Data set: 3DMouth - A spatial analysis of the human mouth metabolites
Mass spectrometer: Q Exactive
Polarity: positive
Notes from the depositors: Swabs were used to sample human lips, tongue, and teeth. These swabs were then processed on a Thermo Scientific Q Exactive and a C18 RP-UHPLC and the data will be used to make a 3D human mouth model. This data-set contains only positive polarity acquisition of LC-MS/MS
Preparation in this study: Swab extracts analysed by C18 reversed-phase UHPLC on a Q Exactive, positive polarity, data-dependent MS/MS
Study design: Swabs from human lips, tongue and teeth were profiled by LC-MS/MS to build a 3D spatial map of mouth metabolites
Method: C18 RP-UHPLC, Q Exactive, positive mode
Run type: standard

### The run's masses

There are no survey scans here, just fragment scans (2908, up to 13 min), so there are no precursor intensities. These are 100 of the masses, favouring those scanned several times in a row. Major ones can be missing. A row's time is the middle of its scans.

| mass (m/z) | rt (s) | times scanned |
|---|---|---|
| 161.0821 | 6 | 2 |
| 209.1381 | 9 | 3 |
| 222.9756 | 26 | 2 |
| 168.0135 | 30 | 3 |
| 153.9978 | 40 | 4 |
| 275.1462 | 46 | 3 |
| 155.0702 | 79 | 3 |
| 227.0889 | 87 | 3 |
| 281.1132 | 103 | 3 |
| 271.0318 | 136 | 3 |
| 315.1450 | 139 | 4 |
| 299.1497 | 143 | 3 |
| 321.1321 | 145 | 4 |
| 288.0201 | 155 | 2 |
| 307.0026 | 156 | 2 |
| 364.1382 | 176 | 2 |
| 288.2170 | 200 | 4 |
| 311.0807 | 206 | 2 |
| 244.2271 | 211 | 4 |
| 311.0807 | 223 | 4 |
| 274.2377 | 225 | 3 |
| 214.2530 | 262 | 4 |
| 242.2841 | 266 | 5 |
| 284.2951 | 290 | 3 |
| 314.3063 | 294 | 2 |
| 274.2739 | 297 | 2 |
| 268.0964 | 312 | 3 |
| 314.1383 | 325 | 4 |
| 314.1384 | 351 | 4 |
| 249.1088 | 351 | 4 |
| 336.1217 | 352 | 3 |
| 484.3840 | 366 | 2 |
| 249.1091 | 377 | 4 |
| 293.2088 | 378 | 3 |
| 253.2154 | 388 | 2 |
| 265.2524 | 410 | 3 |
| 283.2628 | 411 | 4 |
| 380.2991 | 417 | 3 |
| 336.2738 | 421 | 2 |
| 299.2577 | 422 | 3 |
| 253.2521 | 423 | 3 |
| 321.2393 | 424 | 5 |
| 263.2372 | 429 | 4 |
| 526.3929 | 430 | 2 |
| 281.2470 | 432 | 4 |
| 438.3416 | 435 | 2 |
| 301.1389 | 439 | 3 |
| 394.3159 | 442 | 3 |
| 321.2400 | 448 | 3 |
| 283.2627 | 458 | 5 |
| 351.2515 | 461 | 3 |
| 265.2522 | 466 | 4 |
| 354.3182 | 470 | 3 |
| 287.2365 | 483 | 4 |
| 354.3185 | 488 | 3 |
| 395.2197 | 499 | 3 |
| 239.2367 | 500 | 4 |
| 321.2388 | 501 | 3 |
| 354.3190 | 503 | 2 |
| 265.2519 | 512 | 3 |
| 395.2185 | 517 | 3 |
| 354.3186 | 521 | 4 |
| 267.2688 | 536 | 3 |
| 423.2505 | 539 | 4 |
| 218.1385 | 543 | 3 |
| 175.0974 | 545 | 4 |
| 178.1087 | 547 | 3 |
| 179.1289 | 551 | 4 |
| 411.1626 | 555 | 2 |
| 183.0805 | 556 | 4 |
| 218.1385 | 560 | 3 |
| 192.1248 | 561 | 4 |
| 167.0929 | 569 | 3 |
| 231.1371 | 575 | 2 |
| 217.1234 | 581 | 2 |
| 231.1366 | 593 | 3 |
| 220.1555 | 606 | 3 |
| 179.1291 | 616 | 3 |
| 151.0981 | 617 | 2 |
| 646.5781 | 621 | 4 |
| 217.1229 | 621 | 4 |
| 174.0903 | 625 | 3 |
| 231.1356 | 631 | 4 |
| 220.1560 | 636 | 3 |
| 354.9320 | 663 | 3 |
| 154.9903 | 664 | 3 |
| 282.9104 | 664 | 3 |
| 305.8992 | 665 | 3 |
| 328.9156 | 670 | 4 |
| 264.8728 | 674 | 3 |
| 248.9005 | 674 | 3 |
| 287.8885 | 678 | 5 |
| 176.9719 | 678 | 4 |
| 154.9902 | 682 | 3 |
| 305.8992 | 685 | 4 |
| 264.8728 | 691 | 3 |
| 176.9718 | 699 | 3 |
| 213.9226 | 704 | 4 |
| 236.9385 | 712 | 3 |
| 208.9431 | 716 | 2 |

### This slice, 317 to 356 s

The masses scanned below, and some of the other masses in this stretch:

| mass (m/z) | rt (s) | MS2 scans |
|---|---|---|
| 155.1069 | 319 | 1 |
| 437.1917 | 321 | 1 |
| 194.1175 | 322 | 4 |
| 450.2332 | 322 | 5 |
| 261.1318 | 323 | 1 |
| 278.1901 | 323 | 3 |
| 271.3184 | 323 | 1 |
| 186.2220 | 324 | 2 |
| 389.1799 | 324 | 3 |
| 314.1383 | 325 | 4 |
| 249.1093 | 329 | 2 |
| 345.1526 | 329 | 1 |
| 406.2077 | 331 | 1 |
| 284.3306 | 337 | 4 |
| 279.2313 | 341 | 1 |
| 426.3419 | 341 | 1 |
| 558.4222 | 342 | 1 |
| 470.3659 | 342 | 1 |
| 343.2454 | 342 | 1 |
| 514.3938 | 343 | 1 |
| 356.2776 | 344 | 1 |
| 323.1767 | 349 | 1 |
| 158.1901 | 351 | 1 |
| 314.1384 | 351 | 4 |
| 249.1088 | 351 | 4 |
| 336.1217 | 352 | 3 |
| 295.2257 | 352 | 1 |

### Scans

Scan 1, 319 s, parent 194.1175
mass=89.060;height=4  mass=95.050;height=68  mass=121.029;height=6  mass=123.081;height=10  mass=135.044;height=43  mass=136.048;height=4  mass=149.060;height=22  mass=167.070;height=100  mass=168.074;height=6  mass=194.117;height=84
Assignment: The ion is C11H16NO2+. Estimated probability 0.92.
Assigned peaks: 95.050 C6H7O+ | 121.029 C7H5O2+ | 123.081 C8H11O+ | 135.044 C8H7O2+ | 149.060 C9H9O2+ | 194.117 C11H16NO2+ (precursor)

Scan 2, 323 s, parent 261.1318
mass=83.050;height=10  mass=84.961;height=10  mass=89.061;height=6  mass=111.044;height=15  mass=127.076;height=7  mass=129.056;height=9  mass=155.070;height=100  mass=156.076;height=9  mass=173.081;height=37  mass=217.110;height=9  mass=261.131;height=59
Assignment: Probably not a sample metabolite as such: magnesium adduct ion, MgC12H19N3O2+. Estimated probability 0.65.

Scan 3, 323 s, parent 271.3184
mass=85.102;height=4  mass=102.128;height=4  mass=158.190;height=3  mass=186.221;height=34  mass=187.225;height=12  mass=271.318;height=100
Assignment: The ion is C18H40N+. Estimated probability 0.94. Likely class: Organonitrogen compounds. What was isolated is the M+1 isotope of that ion.

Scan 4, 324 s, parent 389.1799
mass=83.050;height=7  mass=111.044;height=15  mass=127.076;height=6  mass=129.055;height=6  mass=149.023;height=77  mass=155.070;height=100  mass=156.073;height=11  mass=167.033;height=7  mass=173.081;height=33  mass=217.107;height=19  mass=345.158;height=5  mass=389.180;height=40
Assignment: [M+H]+ of C18H28O9; best candidate, uncertain: 1,4,7,14,17-pentaoxacyclotricosane-8,13,18,23-tetrone, O=C1CCCCC(=O)OCCOC(=O)CCCCC(=O)OCCOCCO1. Estimated probability 0.65.
Assigned peaks: 83.050 C5H7O+ | 111.044 C6H7O2+ | 127.076 C7H11O2+ | 129.055 C6H9O3+ | 149.023 C8H5O3+ | 155.070 C8H11O3+ | 167.033 C8H7O4+ | 173.081 C8H13O4+ | 217.107 C10H17O5+ | 345.158 C16H25O8+ | 389.180 C18H29O9+ (precursor)
Structure candidates for C18H28O9 [M+H]+, most likely first: 1,4,7,14,17-pentaoxacyclotricosane-8,13,18,23-tetrone, O=C1CCCCC(=O)OCCOC(=O)CCCCC(=O)OCCOCCO1 (0.65) | not listed (0.35)

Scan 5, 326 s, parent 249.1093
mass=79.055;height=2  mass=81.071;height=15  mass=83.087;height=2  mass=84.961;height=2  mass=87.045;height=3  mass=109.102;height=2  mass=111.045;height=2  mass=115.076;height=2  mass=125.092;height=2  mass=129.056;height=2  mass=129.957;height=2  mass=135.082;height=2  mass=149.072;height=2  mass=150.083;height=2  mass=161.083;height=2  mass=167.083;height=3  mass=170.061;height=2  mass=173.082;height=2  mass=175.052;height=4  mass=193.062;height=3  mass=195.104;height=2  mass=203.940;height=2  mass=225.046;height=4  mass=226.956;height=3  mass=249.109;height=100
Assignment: Tentative composition C12H18NaO4+. This scan alone may not settle the call. Estimated probability 0.73.
Assigned peaks: 79.055 C6H7+ | 81.071 C6H9+ | 83.087 C6H11+ | 87.045 C4H7O2+ | 109.102 C8H13+ | 111.045 C6H7O2+ | 115.076 C6H11O2+ | 129.056 C6H9O3+ | 135.082 C9H11O+ | 161.083 C7H13O4+ | 173.082 C8H13O4+ | 195.104 C11H15O3+ | 249.109 C12H18NaO4+ (precursor)
Structure candidates for C12H18O4 [M+Na]+, most likely first: CCCCOC(=O)C1=CC(=O)CC(C)(C)O1 (0.18) | not listed (0.82)

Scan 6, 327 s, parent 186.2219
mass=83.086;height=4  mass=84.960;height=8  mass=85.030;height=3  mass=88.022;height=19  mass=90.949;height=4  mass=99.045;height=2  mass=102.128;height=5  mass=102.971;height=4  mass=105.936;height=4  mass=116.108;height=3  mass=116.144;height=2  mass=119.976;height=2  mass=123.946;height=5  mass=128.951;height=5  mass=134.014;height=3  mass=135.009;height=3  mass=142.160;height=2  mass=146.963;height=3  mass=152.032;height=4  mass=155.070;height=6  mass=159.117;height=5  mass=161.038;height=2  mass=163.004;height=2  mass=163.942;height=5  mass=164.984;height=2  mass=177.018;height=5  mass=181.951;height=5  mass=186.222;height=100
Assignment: The ion is C12H28N+. Possibly formed in the source.

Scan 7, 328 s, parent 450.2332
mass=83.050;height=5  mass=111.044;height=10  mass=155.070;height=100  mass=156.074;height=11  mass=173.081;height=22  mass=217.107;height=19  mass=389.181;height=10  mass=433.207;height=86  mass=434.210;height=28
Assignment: [M+NH4]+ of C20H32O10, probably 1,4,7,14,17,20-hexaoxacyclohexacosane-8,13,21,26-tetrone, O=C1CCCCC(=O)OCCOCCOC(=O)CCCCC(=O)OCCOCCO1. Estimated probability 0.74. Likely class: Carboxylic acids and derivatives.
Assigned peaks: 83.050 C5H7O+ | 111.044 C6H7O2+ | 155.070 C8H11O3+ | 173.081 C8H13O4+ | 217.107 C10H17O5+ | 389.181 C18H29O9+ | 433.207 C20H33O10+
Structure candidates for C20H32O10 [M+NH4]+, most likely first: 1,4,7,14,17,20-hexaoxacyclohexacosane-8,13,21,26-tetrone, O=C1CCCCC(=O)OCCOCCOC(=O)CCCCC(=O)OCCOCCO1 (0.74) | not listed (0.26)

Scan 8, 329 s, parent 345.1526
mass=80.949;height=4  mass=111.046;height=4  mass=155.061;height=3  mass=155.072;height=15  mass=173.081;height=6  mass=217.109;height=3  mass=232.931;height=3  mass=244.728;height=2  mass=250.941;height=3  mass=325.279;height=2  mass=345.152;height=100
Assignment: [M+Na]+ of C14H26O8; best candidate, uncertain: bis[2-(2-hydroxyethoxy)ethyl] hexanedioate, O=C(CCCCC(=O)OCCOCCO)OCCOCCO. Estimated probability 0.68. Likely class: Fatty Acyls. Another ion of the same compound would help confirm this.
Assigned peaks: 111.046 C6H7O2+ | 155.072 C8H11O3+ | 173.081 C8H13O4+ | 217.109 C10H17O5+ | 345.152 C14H26NaO8+ (precursor)

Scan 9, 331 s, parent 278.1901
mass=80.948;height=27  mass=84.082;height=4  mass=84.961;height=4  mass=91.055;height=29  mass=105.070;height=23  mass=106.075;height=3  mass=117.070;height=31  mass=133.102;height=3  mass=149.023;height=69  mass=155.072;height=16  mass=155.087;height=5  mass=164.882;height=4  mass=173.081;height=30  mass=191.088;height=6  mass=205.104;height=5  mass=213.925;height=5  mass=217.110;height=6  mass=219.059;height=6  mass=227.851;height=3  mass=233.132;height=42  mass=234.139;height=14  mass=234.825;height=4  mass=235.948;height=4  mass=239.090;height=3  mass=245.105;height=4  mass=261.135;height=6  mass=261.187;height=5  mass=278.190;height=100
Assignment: The ion is C20H24N+. Estimated probability 1.00.
Assigned peaks: 84.082 C5H10N+ | 91.055 C7H7+ | 105.070 C8H9+ | 117.070 C9H9+ | 133.102 C10H13+ | 155.087 C12H11+ | 191.088 C15H11+ | 205.104 C16H13+ | 233.132 C18H17+ | 278.190 C20H24N+ (precursor)

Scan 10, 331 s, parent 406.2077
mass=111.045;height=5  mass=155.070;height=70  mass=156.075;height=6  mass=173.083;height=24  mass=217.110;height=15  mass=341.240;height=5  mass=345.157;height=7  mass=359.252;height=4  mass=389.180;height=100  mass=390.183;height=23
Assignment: Tentatively 1,4,7,14,17-pentaoxacyclotricosane-8,13,18,23-tetrone, O=C1CCCCC(=O)OCCOC(=O)CCCCC(=O)OCCOCCO1 or a related isomer (C18H28O9, [M+NH4]+). Estimated probability 0.53.
Assigned peaks: 111.045 C6H7O2+ | 155.070 C8H11O3+ | 173.083 C8H13O4+ | 345.157 C16H25O8+ | 389.180 C18H29O9+
Structure candidates for C18H28O9 [M+NH4]+, most likely first: 1,4,7,14,17-pentaoxacyclotricosane-8,13,18,23-tetrone, O=C1CCCCC(=O)OCCOC(=O)CCCCC(=O)OCCOCCO1 (0.38) | not listed (0.62)

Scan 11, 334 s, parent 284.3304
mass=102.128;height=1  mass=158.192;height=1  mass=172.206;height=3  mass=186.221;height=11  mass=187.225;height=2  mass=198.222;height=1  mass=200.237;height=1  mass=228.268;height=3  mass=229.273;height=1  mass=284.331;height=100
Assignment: Tentative composition C19H42N+. Estimated probability 0.73.
Assigned peaks: 102.128 C6H16N+ | 158.192 C10H24N+ | 172.206 C11H26N+ | 186.221 C12H28N+ | 198.222 C13H28N+ | 200.237 C13H30N+ | 228.268 C15H34N+ | 284.331 C19H42N+ (precursor)

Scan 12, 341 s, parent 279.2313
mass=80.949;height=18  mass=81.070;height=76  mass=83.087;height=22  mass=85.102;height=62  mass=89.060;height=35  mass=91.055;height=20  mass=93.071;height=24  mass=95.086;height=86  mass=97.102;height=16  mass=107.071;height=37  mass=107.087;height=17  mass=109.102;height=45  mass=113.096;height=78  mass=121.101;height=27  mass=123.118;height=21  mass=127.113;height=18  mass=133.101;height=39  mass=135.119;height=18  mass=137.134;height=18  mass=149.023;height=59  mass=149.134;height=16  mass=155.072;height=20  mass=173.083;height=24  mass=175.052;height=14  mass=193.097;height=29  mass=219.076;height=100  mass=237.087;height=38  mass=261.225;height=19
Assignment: The ion is C18H31O2+. This scan alone may not settle the call. Estimated probability 0.90.
Assigned peaks: 81.070 C6H9+ | 83.087 C6H11+ | 85.102 C6H13+ | 91.055 C7H7+ | 93.071 C7H9+ | 95.086 C7H11+ | 97.102 C7H13+ | 107.087 C8H11+ | 109.102 C8H13+ | 113.096 C7H13O+ | 121.101 C9H13+ | 123.118 C9H15+ | 127.113 C8H15O+ | 133.101 C10H13+ | 135.119 C10H15+ | 137.134 C10H17+ | 149.134 C11H17+ | 261.225 C18H29O+

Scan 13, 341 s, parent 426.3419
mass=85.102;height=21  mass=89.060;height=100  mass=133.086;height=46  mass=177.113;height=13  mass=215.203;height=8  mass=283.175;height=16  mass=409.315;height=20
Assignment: [M+NH4]+ of C21H44O7; best candidate, uncertain: CCCCCCCCCOCCOCCOCCOCCOCCOCCO. Estimated probability 0.65.
Assigned peaks: 85.102 C6H13+ | 89.060 C4H9O2+ | 133.086 C6H13O3+ | 177.113 C8H17O4+ | 215.203 C13H27O2+ | 283.175 C12H27O7+ | 409.315 C21H45O7+
Structure candidates for C21H44O7 [M+NH4]+, most likely first: CCCCCCCCCOCCOCCOCCOCCOCCOCCO (0.65) | not listed (0.35)

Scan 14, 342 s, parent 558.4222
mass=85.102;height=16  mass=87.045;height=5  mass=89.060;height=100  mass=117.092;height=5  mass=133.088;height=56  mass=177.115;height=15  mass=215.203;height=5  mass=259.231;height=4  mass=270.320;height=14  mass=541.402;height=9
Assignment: [M+NH4]+ of C27H56O10; best candidate, uncertain: CCCCCCCCCOCCOCCOCCOCCOCCOCCOCCOCCOCCO. Estimated probability 0.69. Likely class: Organooxygen compounds.
Assigned peaks: 85.102 C6H13+ | 87.045 C4H7O2+ | 89.060 C4H9O2+ | 117.092 C6H13O2+ | 133.088 C6H13O3+ | 215.203 C13H27O2+ | 541.402 C27H57O10+
Structure candidates for C27H56O10 [M+NH4]+, most likely first: CCCCCCCCCOCCOCCOCCOCCOCCOCCOCCOCCOCCO (0.69) | not listed (0.31)

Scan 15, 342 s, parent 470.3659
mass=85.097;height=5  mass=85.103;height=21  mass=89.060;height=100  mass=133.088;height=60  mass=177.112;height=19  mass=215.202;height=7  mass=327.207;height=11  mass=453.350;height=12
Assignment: [M+NH4]+ of C23H48O8; best candidate, uncertain: CCCCCCCCCOCCOCCOCCOCCOCCOCCOCCO. Estimated probability 0.61. Likely class: Organooxygen compounds.
Assigned peaks: 85.103 C6H13+ | 89.060 C4H9O2+ | 133.088 C6H13O3+ | 177.112 C8H17O4+ | 215.202 C13H27O2+
Structure candidates for C23H48O8 [M+NH4]+, most likely first: CCCCCCCCCOCCOCCOCCOCCOCCOCCOCCO (0.61) | not listed (0.39)

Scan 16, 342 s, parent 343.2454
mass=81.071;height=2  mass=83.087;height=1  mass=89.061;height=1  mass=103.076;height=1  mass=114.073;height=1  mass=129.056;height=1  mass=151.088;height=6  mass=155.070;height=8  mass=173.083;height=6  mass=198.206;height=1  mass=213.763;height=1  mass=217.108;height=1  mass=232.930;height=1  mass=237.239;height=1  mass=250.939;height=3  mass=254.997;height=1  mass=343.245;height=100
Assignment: The ion is C17H36NaO5+. Another ion of the same compound would help confirm this.

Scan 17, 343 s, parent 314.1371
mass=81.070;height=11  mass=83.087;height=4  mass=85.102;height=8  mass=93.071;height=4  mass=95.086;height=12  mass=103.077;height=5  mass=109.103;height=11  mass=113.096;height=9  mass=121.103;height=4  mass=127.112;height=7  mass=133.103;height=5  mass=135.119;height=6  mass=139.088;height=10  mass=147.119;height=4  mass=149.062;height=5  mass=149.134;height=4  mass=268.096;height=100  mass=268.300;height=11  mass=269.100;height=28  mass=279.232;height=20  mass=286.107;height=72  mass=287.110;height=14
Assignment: [M+H]+ of C18H19NO4, probably Coumarin 314, CCOC(=O)c1cc2cc3c4c(c2oc1=O)CCCN4CCC3. Estimated probability 0.86. Likely class: Coumarins and derivatives.
Assigned peaks: 81.070 C6H9+ | 83.087 C6H11+ | 85.102 C6H13+ | 93.071 C7H9+ | 95.086 C7H11+ | 103.077 C5H11O2+ | 109.103 C8H13+ | 113.096 C7H13O+ | 121.103 C9H13+ | 127.112 C8H15O+ | 133.103 C10H13+ | 135.119 C10H15+ | 147.119 C11H15+ | 149.062 C9H9O2+ | 268.096 C16H14NO3+ | 286.107 C16H16NO4+
Structure candidates for C18H19NO4 [M+H]+, most likely first: Coumarin 314, CCOC(=O)c1cc2cc3c4c(c2oc1=O)CCCN4CCC3 (0.86) | not listed (0.14)

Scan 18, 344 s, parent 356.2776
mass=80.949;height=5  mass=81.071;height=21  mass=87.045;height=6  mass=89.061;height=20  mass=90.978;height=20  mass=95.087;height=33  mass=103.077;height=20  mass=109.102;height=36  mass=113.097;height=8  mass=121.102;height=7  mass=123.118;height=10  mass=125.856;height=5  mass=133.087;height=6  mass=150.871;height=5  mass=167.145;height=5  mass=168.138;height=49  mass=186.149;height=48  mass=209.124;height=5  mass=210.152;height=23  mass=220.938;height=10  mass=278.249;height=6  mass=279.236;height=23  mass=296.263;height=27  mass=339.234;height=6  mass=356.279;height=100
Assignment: The ion is C20H38NO4+. This scan alone may not settle the call. Estimated probability 0.93.
Assigned peaks: 81.071 C6H9+ | 87.045 C4H7O2+ | 95.087 C7H11+ | 103.077 C5H11O2+ | 109.102 C8H13+ | 113.097 C7H13O+ | 121.102 C9H13+ | 123.118 C9H15+ | 167.145 C11H19O+ | 168.138 C10H18NO+ | 186.149 C10H20NO2+ | 278.249 C18H32NO+ | 279.236 C18H31O2+ | 356.279 C20H38NO4+ (precursor)

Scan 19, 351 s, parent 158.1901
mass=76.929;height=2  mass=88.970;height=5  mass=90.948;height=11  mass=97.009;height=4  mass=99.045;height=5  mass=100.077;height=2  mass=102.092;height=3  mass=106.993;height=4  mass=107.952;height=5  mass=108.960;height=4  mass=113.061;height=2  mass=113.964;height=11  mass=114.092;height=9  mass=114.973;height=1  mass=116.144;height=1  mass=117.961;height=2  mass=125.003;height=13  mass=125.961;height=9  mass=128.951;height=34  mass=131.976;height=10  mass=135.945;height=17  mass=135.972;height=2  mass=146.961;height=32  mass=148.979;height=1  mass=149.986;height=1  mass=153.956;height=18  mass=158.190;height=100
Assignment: Tentative composition C10H24N+. The call may need more than this one scan. Some main peaks are unassigned, so the spectrum may be mixed.

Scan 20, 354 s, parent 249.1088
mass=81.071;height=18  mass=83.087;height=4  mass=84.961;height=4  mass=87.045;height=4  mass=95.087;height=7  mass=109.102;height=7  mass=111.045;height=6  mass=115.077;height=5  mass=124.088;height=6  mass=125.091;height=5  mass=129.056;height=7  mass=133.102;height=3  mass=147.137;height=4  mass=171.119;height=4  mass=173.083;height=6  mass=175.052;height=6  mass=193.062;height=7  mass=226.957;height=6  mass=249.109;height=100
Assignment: Tentative composition C12H18NaO4+. This scan alone may not settle the call. Estimated probability 0.75.
Assigned peaks: 81.071 C6H9+ | 83.087 C6H11+ | 87.045 C4H7O2+ | 95.087 C7H11+ | 109.102 C8H13+ | 111.045 C6H7O2+ | 115.077 C6H11O2+ | 129.056 C6H9O3+ | 133.102 C10H13+ | 173.083 C8H13O4+ | 249.109 C12H18NaO4+ (precursor)

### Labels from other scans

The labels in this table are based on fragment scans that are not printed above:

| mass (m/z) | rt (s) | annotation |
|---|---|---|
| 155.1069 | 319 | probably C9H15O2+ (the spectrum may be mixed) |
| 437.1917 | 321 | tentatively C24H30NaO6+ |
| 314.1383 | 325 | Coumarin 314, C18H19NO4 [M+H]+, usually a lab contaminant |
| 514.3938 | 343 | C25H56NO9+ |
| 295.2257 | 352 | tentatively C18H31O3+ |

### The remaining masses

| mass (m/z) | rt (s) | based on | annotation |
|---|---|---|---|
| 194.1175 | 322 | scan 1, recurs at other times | C11H16NO2+ (perhaps background, or a peak's tail) |
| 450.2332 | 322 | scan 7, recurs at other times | likely 1,4,7,14,17,20-hexaoxacyclohexacosane-8,13,21,26-tetrone, C20H32O10 [M+NH4]+, usually a lab contaminant (perhaps background, or a peak's tail) |
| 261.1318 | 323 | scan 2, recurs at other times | probably a magnesium adduct ion (perhaps background, or a peak's tail) |
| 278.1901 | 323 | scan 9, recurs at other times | C20H24N+ (perhaps background, or a peak's tail) |
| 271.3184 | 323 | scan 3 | perhaps an isotope peak of C18H40N+ |
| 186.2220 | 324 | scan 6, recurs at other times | probably C12H28N+ (perhaps background, or a peak's tail) |
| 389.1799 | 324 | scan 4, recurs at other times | tentatively 1,4,7,14,17-pentaoxacyclotricosane-8,13,18,23-tetrone, C18H28O9 [M+H]+, usually a lab contaminant (perhaps background, or a peak's tail) |
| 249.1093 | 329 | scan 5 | tentatively C12H18NaO4+ |
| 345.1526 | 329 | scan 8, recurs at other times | tentatively bis[2-(2-hydroxyethoxy)ethyl] hexanedioate, C14H26O8 [M+Na]+, usually a lab contaminant (perhaps background, or a peak's tail) |
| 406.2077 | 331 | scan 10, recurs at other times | tentatively 1,4,7,14,17-pentaoxacyclotricosane-8,13,18,23-tetrone or an isomer, C18H28O9 [M+NH4]+, usually a lab contaminant (perhaps background, or a peak's tail) |
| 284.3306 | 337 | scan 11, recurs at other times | tentatively C19H42N+ (perhaps background, or a peak's tail) |
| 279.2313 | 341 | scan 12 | probably C18H31O2+ |
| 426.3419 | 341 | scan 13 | tentatively CCCCCCCCCOCCOCCOCCOCCOCCOCCO, C21H44O7 [M+NH4]+, usually a lab contaminant |
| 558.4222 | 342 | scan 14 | tentatively CCCCCCCCCOCCOCCOCCOCCOCCOCCOCCOCCOCCO, C27H56O10 [M+NH4]+, usually a lab contaminant |
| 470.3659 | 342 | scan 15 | tentatively CCCCCCCCCOCCOCCOCCOCCOCCOCCOCCO, C23H48O8 [M+NH4]+, usually a lab contaminant |
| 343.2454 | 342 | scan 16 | probably C17H36NaO5+ |
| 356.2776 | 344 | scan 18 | probably C20H38NO4+ |
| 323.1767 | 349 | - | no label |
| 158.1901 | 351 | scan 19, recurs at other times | tentatively C10H24N+ (the spectrum may be mixed) (perhaps background, or a peak's tail) |
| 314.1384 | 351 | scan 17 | likely Coumarin 314, C18H19NO4 [M+H]+, usually a lab contaminant |
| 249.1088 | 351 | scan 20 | tentatively C12H18NaO4+ |
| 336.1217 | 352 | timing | probably [M+Na]+ of the molecule that gives 314.1384 (likely Coumarin 314), usually a lab contaminant |

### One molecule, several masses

- At 351 s, 2 masses probably come from one molecule, likely Coumarin 314 (C18H19NO4), usually a lab contaminant: 314.1384 [M+H]+ and 336.1217 [M+Na]+.